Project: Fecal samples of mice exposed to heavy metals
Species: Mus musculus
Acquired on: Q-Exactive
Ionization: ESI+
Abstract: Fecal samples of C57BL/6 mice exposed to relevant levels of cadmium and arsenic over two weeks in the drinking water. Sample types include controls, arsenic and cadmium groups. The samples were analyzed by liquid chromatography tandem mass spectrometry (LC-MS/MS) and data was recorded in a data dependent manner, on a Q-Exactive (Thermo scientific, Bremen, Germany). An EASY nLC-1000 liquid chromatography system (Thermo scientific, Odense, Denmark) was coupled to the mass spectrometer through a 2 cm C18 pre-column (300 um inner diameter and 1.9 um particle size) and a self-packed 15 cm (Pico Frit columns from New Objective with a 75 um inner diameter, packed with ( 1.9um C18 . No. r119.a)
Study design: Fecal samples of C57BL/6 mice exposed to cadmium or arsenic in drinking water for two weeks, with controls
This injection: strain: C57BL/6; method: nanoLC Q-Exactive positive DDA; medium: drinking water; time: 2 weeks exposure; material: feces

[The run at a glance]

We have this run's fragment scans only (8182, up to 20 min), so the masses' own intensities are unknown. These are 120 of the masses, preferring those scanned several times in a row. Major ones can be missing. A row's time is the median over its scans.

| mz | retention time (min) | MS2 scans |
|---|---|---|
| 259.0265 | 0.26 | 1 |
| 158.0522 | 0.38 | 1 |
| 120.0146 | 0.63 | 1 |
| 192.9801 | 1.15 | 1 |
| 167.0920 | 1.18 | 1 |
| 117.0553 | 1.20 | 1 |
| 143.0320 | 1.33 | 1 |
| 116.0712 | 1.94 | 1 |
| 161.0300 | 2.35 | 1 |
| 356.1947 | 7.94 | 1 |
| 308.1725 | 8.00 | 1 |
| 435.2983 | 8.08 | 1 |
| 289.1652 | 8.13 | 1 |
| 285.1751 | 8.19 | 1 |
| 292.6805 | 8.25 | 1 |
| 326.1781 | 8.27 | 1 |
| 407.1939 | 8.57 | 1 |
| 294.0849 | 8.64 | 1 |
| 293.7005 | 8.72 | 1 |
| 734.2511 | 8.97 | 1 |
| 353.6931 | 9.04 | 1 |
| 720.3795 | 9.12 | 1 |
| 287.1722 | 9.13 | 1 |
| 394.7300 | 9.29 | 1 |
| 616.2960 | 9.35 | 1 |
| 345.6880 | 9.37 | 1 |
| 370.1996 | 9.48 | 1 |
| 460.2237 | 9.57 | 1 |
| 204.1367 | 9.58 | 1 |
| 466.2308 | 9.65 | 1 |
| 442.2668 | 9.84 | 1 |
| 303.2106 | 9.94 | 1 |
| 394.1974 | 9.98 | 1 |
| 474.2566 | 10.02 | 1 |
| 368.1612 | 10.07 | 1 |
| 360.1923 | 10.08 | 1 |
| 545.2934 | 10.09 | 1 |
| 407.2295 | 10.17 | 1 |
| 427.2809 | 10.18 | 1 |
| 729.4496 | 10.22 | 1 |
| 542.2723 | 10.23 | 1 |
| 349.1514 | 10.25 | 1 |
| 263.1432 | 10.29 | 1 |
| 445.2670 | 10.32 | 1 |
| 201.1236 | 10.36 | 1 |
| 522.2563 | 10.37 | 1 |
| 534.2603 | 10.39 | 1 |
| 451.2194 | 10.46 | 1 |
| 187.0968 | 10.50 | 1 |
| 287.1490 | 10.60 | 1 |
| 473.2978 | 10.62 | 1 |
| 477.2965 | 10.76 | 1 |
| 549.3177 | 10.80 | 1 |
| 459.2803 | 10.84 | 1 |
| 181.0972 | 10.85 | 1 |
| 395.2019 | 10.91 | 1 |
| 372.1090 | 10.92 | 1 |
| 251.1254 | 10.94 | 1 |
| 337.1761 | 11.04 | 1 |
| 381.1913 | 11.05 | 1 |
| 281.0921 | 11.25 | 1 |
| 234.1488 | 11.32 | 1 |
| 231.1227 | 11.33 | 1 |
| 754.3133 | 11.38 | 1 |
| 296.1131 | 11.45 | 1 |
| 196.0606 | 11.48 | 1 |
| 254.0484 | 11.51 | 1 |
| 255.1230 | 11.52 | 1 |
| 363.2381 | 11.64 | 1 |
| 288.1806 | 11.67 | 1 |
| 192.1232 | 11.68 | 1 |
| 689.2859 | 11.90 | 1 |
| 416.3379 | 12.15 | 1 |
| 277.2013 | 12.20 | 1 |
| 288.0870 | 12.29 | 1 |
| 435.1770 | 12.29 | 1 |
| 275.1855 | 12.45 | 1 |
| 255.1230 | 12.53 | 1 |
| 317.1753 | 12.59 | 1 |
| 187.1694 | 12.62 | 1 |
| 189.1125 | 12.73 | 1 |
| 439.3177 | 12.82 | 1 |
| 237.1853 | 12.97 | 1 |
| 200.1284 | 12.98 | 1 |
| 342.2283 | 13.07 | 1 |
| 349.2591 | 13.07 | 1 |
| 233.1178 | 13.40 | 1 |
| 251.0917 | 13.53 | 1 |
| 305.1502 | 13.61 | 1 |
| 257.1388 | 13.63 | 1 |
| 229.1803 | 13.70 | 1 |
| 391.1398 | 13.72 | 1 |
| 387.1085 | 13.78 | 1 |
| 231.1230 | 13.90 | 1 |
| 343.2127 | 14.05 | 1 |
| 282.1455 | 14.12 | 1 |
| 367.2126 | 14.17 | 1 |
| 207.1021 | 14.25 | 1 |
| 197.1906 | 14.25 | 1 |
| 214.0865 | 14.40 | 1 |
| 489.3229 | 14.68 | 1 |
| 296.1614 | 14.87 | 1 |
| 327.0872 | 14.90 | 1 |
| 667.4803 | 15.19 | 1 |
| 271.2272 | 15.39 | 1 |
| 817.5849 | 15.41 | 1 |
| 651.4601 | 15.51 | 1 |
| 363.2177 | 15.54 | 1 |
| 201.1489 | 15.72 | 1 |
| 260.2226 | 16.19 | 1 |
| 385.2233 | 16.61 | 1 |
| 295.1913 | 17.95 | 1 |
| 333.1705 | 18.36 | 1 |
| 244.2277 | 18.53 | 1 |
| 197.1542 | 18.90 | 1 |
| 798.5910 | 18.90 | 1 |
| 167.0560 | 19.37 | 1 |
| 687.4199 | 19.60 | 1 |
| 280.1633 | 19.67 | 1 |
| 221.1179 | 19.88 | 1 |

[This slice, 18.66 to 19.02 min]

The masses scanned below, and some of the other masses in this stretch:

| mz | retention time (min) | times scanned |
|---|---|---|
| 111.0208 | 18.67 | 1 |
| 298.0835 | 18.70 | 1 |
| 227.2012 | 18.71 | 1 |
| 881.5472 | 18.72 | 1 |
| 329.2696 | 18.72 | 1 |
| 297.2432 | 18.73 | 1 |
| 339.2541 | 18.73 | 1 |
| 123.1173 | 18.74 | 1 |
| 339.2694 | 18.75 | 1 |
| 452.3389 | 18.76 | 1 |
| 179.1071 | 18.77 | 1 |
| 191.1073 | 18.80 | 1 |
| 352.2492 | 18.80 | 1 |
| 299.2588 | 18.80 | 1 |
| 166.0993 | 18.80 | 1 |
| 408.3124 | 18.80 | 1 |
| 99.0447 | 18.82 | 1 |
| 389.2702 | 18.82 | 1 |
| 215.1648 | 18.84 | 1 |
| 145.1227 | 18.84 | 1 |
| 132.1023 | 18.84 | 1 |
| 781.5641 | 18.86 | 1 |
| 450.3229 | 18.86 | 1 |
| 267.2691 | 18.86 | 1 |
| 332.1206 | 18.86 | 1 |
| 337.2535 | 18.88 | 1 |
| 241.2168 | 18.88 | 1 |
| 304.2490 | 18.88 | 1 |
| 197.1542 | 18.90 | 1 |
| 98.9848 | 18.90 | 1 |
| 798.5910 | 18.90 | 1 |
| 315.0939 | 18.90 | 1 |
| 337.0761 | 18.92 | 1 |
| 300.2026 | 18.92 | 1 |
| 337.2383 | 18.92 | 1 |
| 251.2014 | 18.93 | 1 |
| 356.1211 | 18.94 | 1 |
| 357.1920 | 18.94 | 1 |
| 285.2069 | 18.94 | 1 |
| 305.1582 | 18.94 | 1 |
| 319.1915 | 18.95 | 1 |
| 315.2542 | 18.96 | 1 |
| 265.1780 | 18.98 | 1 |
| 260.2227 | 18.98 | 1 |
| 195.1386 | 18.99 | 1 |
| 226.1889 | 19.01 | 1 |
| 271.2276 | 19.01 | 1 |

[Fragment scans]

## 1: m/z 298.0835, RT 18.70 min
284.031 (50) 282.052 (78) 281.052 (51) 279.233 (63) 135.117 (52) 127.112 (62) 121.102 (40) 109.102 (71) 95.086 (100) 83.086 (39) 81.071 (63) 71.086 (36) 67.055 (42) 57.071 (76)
Fragments with one fitting formula: 135.117 C10H15+, 127.112 C8H15O+, 121.102 C9H13+, 109.102 C8H13+, 95.086 C7H11+, 83.086 C6H11+, 81.071 C6H9+, 71.086 C5H11+, 67.055 C5H7+, 57.071 C4H9+.

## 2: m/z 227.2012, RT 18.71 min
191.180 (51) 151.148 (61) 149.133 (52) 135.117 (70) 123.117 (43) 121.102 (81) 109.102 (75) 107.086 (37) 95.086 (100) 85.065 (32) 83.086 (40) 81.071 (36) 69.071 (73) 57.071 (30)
C14H27O2+; most likely C14H26O2 as [M+H]+. No structure assigned.
Fragment ions:
57.071: C4H9+
69.071: C5H9+
81.071: C6H9+
83.086: C6H11+
85.065: C5H9O+
95.086: C7H11+
107.086: C8H11+
109.102: C8H13+
121.102: C9H13+
123.117: C9H15+
149.133: C11H17+
151.148: C11H19+
191.180: C14H23+

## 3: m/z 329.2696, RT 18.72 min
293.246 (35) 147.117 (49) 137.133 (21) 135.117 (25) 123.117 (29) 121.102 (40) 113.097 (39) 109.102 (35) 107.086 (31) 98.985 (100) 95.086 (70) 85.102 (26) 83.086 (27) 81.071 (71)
C19H37O4+; most likely C19H36O4 as [M+H]+. No structure assigned.
Fragment ions:
81.071: C6H9+
83.086: C6H11+
85.102: C6H13+
95.086: C7H11+
107.086: C8H11+
109.102: C8H13+
113.097: C7H13O+
121.102: C9H13+
123.117: C9H15+
135.117: C10H15+
137.133: C10H17+
147.117: C11H15+

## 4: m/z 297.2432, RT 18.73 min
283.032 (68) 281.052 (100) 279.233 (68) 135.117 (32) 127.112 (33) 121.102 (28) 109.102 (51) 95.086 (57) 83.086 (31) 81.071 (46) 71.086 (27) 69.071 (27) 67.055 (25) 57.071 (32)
Ion formula C18H33O3+; adduct and structure open.
Fragment ions:
57.071: C4H9+
67.055: C5H7+
69.071: C5H9+
71.086: C5H11+
81.071: C6H9+
83.086: C6H11+
95.086: C7H11+
109.102: C8H13+
121.102: C9H13+
127.112: C8H15O+
135.117: C10H15+
279.233: C18H31O2+

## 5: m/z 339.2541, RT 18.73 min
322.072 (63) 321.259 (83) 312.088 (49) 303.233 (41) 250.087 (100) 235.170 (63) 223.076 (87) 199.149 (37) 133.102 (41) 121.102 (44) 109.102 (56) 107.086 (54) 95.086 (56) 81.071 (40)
Ion formula C20H35O4+; adduct and structure open.
Fragment ions:
81.071: C6H9+
95.086: C7H11+
107.086: C8H11+
109.102: C8H13+
121.102: C9H13+
133.102: C10H13+
235.170: C15H23O2+
303.233: C20H31O2+

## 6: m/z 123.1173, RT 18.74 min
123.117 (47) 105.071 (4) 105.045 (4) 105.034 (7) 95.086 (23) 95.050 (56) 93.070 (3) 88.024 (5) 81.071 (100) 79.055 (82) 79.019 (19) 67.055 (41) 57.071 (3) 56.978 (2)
Ion formula C9H15+; adduct and structure open. A better scan would help confirm this.
Fragment ions:
67.055: C5H7+
79.055: C6H7+
81.071: C6H9+
95.086: C7H11+
123.117: C9H15+ (precursor)

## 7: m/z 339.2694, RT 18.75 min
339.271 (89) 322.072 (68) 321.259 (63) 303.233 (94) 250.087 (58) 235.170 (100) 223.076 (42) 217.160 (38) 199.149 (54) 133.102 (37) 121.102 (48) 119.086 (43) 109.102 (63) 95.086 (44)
Losses from the precursor: H2O to 321.259. Fragments with one fitting formula: 133.102 C10H13+, 121.102 C9H13+, 119.086 C9H11+, 109.102 C8H13+, 95.086 C7H11+.

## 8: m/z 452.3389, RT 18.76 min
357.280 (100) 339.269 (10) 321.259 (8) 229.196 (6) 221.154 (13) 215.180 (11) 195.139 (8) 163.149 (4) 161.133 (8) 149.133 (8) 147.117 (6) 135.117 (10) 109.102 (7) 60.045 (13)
C26H46NO5+; most likely C26H42O5 as [M+NH4]+. No structure assigned.
Fragment ions:
109.102: C8H13+
135.117: C10H15+
147.117: C11H15+
149.133: C11H17+
161.133: C12H17+
195.139: C12H19O2+
215.180: C16H23+
229.196: C17H25+
321.259: C24H33+
339.269: C24H35O+
357.280: C24H37O2+
Chance of each structure for C26H42O5 [M+NH4]+:
CC(=O)OC1CC2CC(O)CCC2(C)C2CCC3(C)C(C(C)CCC(=O)O)CCC3C12: 0.11
CC(=O)OC1CCC2(C)C(CCC3C2CC(O)C2(C)C(C(C)CCC(=O)O)CCC32)C1: 0.10
CC(=O)OC1CCC2(C)C(C1)CC(O)C1C2CCC2(C)C(C(C)CCC(=O)O)CCC12: 0.09
CC(=O)OC1CC2C(CCC3CC(O)CCC32C)C2CCC(C(C)CCC(=O)O)C12C: 0.05
other: 0.65

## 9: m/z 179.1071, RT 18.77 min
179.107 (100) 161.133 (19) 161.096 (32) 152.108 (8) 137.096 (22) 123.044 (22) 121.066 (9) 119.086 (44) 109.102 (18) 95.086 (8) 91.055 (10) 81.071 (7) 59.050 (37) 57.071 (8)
C11H15O2+; most likely C11H14O2 as [M+H]+. No structure assigned.
Fragment ions:
57.071: C4H9+
59.050: C3H7O+
81.071: C6H9+
91.055: C7H7+
95.086: C7H11+
109.102: C8H13+
119.086: C9H11+
121.066: C8H9O+
123.044: C7H7O2+
137.096: C9H13O+
179.107: C11H15O2+ (precursor)

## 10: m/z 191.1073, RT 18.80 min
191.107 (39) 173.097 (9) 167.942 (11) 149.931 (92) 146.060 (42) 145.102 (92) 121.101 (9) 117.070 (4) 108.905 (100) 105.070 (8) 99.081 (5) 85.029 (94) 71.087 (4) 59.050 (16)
Ion formula C12H15O2+; adduct and structure open.

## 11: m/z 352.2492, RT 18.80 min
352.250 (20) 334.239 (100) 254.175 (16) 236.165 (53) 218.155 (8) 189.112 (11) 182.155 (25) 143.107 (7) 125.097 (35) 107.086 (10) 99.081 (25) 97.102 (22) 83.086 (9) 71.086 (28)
Ion formula C20H34NO4+; adduct and structure open.
Fragment ions:
71.086: C5H11+
83.086: C6H11+
97.102: C7H13+
99.081: C6H11O+
107.086: C8H11+
125.097: C8H13O+
143.107: C8H15O2+
182.155: C11H20NO+
189.112: C9H17O4+
218.155: C14H20NO+
236.165: C14H22NO2+
254.175: C14H24NO3+
334.239: C20H32NO3+
352.250: C20H34NO4+ (precursor)

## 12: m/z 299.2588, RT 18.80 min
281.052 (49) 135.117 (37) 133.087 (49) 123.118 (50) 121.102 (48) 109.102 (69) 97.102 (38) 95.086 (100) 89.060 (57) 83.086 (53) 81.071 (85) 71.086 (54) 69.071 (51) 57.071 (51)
C18H35O3+; most likely C18H34O3 as [M+H]+. No structure assigned.
Fragment ions:
57.071: C4H9+
69.071: C5H9+
71.086: C5H11+
81.071: C6H9+
83.086: C6H11+
95.086: C7H11+
97.102: C7H13+
109.102: C8H13+
121.102: C9H13+
123.118: C9H15+
135.117: C10H15+

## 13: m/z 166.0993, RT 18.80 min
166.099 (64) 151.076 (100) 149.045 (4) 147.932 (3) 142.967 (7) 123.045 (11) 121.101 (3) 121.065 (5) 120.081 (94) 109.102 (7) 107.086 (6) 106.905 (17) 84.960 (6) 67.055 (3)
Fragments with one fitting formula: 120.081 C8H10N+, 109.102 C8H13+, 107.086 C8H11+.

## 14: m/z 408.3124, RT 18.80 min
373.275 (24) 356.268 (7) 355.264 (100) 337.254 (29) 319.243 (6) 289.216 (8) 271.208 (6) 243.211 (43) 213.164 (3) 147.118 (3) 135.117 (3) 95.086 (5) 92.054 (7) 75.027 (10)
Tentatively 7alpha-hydroxy-3-oxo-5beta-cholan-24-oate, CC(CCC(=O)O)C1CCC2C3C(O)CC4CC(=O)CCC4(C)C3CCC12C or a related isomer (C24H38O4, [M+NH4]+).
Fragment ions:
95.086: C7H11+
243.211: C18H27+
319.243: C24H31+
337.254: C24H33O+
355.264: C24H35O2+
373.275: C24H37O3+

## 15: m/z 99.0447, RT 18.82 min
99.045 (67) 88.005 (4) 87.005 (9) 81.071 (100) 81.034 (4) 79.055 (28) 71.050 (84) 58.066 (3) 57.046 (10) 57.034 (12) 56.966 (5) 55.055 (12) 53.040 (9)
Best ion formula, uncertain: C5H7O2+.

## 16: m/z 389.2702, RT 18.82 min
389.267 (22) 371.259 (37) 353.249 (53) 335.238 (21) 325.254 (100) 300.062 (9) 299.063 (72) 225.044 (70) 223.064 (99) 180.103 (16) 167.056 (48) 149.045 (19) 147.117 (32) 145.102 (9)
Reads as siloxane background ion. May be an in-source fragment.

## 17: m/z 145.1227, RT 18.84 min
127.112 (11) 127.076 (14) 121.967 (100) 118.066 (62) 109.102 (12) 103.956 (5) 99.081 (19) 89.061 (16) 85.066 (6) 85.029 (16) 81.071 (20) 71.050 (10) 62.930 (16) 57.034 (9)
C8H17O2+; most likely C8H16O2 as [M+H]+. No structure assigned. Some main peaks are unassigned, so the spectrum may be mixed.

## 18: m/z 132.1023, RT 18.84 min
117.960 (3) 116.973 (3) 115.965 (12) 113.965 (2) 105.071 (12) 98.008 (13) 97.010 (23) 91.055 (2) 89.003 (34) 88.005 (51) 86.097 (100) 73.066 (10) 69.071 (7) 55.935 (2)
C6H14NO2+; most likely C6H13NO2 as [M+H]+. No structure assigned. Some main peaks are unassigned, so the spectrum may be mixed.

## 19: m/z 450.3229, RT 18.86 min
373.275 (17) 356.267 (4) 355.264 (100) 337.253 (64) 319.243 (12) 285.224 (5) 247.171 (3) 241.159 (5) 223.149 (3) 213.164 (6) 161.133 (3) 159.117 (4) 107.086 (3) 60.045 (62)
Best ion formula, uncertain: C26H44NO5+.
Fragment ions:
159.117: C12H15+
213.164: C16H21+
285.224: C20H29O+
319.243: C24H31+
337.253: C24H33O+
355.264: C24H35O2+
373.275: C24H37O3+

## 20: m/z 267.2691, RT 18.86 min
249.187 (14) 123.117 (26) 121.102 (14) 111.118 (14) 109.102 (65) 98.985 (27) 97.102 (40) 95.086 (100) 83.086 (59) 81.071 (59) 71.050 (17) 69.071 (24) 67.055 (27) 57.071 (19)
Tentatively the lipid FOH 18:2 (C18H34O, [M+H]+).
Fragment ions:
57.071: C4H9+
67.055: C5H7+
69.071: C5H9+
71.050: C4H7O+
81.071: C6H9+
83.086: C6H11+
95.086: C7H11+
97.102: C7H13+
109.102: C8H13+
111.118: C8H15+
121.102: C9H13+
123.117: C9H15+

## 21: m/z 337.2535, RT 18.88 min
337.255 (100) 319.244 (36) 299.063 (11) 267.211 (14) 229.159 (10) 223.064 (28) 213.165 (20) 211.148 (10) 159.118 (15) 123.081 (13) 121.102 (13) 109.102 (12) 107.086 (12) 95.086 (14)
Best ion formula, uncertain: C24H33O+. May be an in-source fragment.
Fragment ions:
95.086: C7H11+
107.086: C8H11+
109.102: C8H13+
121.102: C9H13+
123.081: C8H11O+
159.118: C12H15+
211.148: C16H19+
213.165: C16H21+
229.159: C16H21O+
319.244: C24H31+
337.255: C24H33O+ (precursor)

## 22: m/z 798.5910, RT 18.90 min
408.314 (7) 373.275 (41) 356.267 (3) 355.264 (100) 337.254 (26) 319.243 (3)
Best ion formula, uncertain: C48H80NO8+. This ion alone may not settle the call.
Fragment ions:
337.254: C24H33O+
355.264: C24H35O2+
373.275: C24H37O3+
408.314: C24H42NO4+

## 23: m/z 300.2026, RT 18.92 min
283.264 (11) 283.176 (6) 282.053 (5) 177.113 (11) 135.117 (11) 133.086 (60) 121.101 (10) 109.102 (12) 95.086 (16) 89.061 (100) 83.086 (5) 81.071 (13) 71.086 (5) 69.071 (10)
Likely Hexaethylene glycol, OCCOCCOCCOCCOCCOCCO (C12H26O7, [M+NH4]+).
Fragment ions:
69.071: C5H9+
71.086: C5H11+
81.071: C6H9+
83.086: C6H11+
89.061: C4H9O2+
95.086: C7H11+
109.102: C8H13+
121.101: C9H13+
133.086: C6H13O3+
135.117: C10H15+
283.176: C12H27O7+
Chance of each structure for C12H26O7 [M+NH4]+:
Hexaethylene glycol, OCCOCCOCCOCCOCCOCCO: 0.89
other: 0.11

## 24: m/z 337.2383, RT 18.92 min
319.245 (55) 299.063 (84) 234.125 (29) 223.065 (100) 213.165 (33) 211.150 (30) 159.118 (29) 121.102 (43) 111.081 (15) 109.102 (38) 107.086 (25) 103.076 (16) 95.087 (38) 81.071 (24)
Best ion formula, uncertain: C20H33O4+.

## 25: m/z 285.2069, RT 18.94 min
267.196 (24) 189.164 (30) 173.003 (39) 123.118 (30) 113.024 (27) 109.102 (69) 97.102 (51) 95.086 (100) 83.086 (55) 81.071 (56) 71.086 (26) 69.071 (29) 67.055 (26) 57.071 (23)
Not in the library, but it fragments like Neodihydroprotolichesterinic acid (CC1C(=O)OC(CCCCCCCCCC(C)(C)C)C1C(=O)O) offset by -42.0470 = -C3H6. Likely C16H28O4, observed as [M+H]+. The formula is firmer than the structure.
Fragment ions:
57.071: C4H9+
67.055: C5H7+
69.071: C5H9+
71.086: C5H11+
81.071: C6H9+
83.086: C6H11+
95.086: C7H11+
97.102: C7H13+
109.102: C8H13+
113.024: C5H5O3+
123.118: C9H15+
189.164: C14H21+
267.196: C16H27O3+

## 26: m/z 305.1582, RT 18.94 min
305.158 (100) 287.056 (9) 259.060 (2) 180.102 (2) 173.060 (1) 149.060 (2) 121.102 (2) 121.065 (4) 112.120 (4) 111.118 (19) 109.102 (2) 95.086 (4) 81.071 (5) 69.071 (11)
Appears at about the same time as scan 23, and together they fit one molecule, C12H26O7, as [M+NH4]+ there and [M+Na]+ here. The ion is then C12H26NaO7+.
Fragment ions:
69.071: C5H9+
81.071: C6H9+
95.086: C7H11+
109.102: C8H13+
111.118: C8H15+
121.065: C8H9O+
121.102: C9H13+
149.060: C9H9O2+
305.158: C12H26NaO7+ (precursor)

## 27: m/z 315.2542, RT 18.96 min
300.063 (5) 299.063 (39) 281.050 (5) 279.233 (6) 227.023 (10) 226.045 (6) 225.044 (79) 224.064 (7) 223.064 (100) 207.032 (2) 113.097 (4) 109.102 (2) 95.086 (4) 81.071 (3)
Ion formula C18H35O4+; adduct and structure open. A better scan would help confirm this. Some main peaks are unassigned, so the spectrum may be mixed.

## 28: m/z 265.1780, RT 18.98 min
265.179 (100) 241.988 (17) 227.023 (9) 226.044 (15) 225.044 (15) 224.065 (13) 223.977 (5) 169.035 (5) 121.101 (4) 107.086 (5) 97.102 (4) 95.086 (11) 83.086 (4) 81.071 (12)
Ion formula C14H26NaO3+; adduct and structure open. This ion alone may not settle the call.

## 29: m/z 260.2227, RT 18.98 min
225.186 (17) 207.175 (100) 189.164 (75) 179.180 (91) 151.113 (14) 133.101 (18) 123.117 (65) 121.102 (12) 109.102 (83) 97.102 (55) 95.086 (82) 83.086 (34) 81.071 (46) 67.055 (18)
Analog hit: Nephrosteranic acid | CCCCCCCCCCCC1OC(=O)C(C)C1C(=O)O | [M+NH4]+ | delta -56.0262 | -C3H4O. Ion C14H30NO3+, neutral C14H26O3. The formula is firmer than the structure.
Fragment ions:
67.055: C5H7+
81.071: C6H9+
83.086: C6H11+
95.086: C7H11+
97.102: C7H13+
109.102: C8H13+
121.102: C9H13+
123.117: C9H15+
133.101: C10H13+
179.180: C13H23+
189.164: C14H21+
207.175: C14H23O+
225.186: C14H25O2+

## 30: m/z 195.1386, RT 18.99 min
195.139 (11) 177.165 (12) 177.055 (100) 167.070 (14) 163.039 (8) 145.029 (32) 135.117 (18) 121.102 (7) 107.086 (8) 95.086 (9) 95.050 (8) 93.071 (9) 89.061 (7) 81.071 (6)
C12H19O2+; most likely C12H18O2 as [M+H]+. No structure assigned. Some main peaks are unassigned, so the spectrum may be mixed.

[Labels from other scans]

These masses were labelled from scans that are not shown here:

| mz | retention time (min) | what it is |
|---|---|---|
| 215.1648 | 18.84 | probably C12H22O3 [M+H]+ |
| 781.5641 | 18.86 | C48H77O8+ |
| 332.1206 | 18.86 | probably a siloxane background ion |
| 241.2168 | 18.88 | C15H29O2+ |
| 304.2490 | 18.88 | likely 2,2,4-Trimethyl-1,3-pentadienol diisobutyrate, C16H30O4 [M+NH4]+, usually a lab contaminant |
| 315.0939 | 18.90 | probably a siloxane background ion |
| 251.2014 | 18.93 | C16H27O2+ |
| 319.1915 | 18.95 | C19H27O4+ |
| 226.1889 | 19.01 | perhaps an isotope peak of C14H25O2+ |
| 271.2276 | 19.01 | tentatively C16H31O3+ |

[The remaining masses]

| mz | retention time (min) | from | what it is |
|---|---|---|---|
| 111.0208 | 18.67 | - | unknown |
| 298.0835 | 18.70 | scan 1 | unknown |
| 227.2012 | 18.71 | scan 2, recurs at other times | probably C14H26O2 [M+H]+ (perhaps background, or a peak's tail) |
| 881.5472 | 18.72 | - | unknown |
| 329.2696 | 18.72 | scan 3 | probably C19H36O4 [M+H]+ |
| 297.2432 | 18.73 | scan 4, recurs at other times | C18H33O3+ (perhaps background, or a peak's tail) |
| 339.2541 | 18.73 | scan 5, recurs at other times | C20H35O4+ (perhaps background, or a peak's tail) |
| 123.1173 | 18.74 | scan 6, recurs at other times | probably C9H15+ (perhaps background, or a peak's tail) |
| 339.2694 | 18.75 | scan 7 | unknown |
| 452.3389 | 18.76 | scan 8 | probably C26H42O5 [M+NH4]+ |
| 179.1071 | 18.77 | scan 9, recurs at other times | probably C11H14O2 [M+H]+ (perhaps background, or a peak's tail) |
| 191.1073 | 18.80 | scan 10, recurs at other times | probably C12H15O2+ (perhaps background, or a peak's tail) |
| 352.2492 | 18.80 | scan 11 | C20H34NO4+ |
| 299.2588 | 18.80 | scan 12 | probably C18H34O3 [M+H]+ |
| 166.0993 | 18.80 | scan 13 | unknown |
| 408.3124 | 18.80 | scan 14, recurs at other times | tentatively 7alpha-hydroxy-3-oxo-5beta-cholan-24-oate or an isomer, C24H38O4 [M+NH4]+ (perhaps background, or a peak's tail) |
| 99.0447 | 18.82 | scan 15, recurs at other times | tentatively C5H7O2+ (perhaps background, or a peak's tail) |
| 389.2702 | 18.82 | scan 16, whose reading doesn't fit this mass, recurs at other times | unknown (perhaps background, or a peak's tail) |
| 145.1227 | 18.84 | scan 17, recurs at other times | probably C8H16O2 [M+H]+ (the spectrum may be mixed) (perhaps background, or a peak's tail) |
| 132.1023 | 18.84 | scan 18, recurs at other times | probably C6H13NO2 [M+H]+ (the spectrum may be mixed) (perhaps background, or a peak's tail) |
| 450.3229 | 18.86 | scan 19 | tentatively C26H44NO5+ |
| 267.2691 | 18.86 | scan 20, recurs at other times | tentatively FOH 18:2, C18H34O [M+H]+ (perhaps background, or a peak's tail) |
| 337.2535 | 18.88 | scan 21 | tentatively C24H33O+ |
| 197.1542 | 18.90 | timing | probably [M+H-H2O]+ of the molecule that gives 215.1648 (C12H22O3) |
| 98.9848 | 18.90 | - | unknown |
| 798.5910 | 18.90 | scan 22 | tentatively C48H80NO8+ |
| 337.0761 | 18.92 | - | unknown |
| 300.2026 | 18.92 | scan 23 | likely Hexaethylene glycol, C12H26O7 [M+NH4]+, usually a lab contaminant |
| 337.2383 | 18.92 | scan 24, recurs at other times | tentatively C20H33O4+ (perhaps background, or a peak's tail) |
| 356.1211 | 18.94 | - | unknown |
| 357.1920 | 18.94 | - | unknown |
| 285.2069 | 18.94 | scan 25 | probably C16H28O4 [M+H]+ |
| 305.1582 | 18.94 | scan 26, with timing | probably [M+Na]+ of the molecule that gives 300.2026 (likely Hexaethylene glycol), usually a lab contaminant |
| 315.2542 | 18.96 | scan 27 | probably C18H35O4+ (the spectrum may be mixed) |
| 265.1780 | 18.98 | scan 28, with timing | probably [M+Na]+ of the molecule that gives 260.2227 (C14H26O3) |
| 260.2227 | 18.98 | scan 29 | probably C14H26O3 [M+NH4]+ |
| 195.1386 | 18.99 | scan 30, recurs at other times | probably C12H18O2 [M+H]+ (the spectrum may be mixed) (perhaps background, or a peak's tail) |

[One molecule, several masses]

- At 18.84 min, 2 masses probably come from one molecule, C12H22O3: 215.1648 [M+H]+ and 197.1542 [M+H-H2O]+.
- At 18.92 min, 2 masses probably come from one molecule, likely Hexaethylene glycol (C12H26O7), usually a lab contaminant: 300.2026 [M+NH4]+ and 305.1582 [M+Na]+.
- At 18.98 min, 2 masses probably come from one molecule, C14H26O3: 260.2227 [M+NH4]+ and 265.1780 [M+Na]+.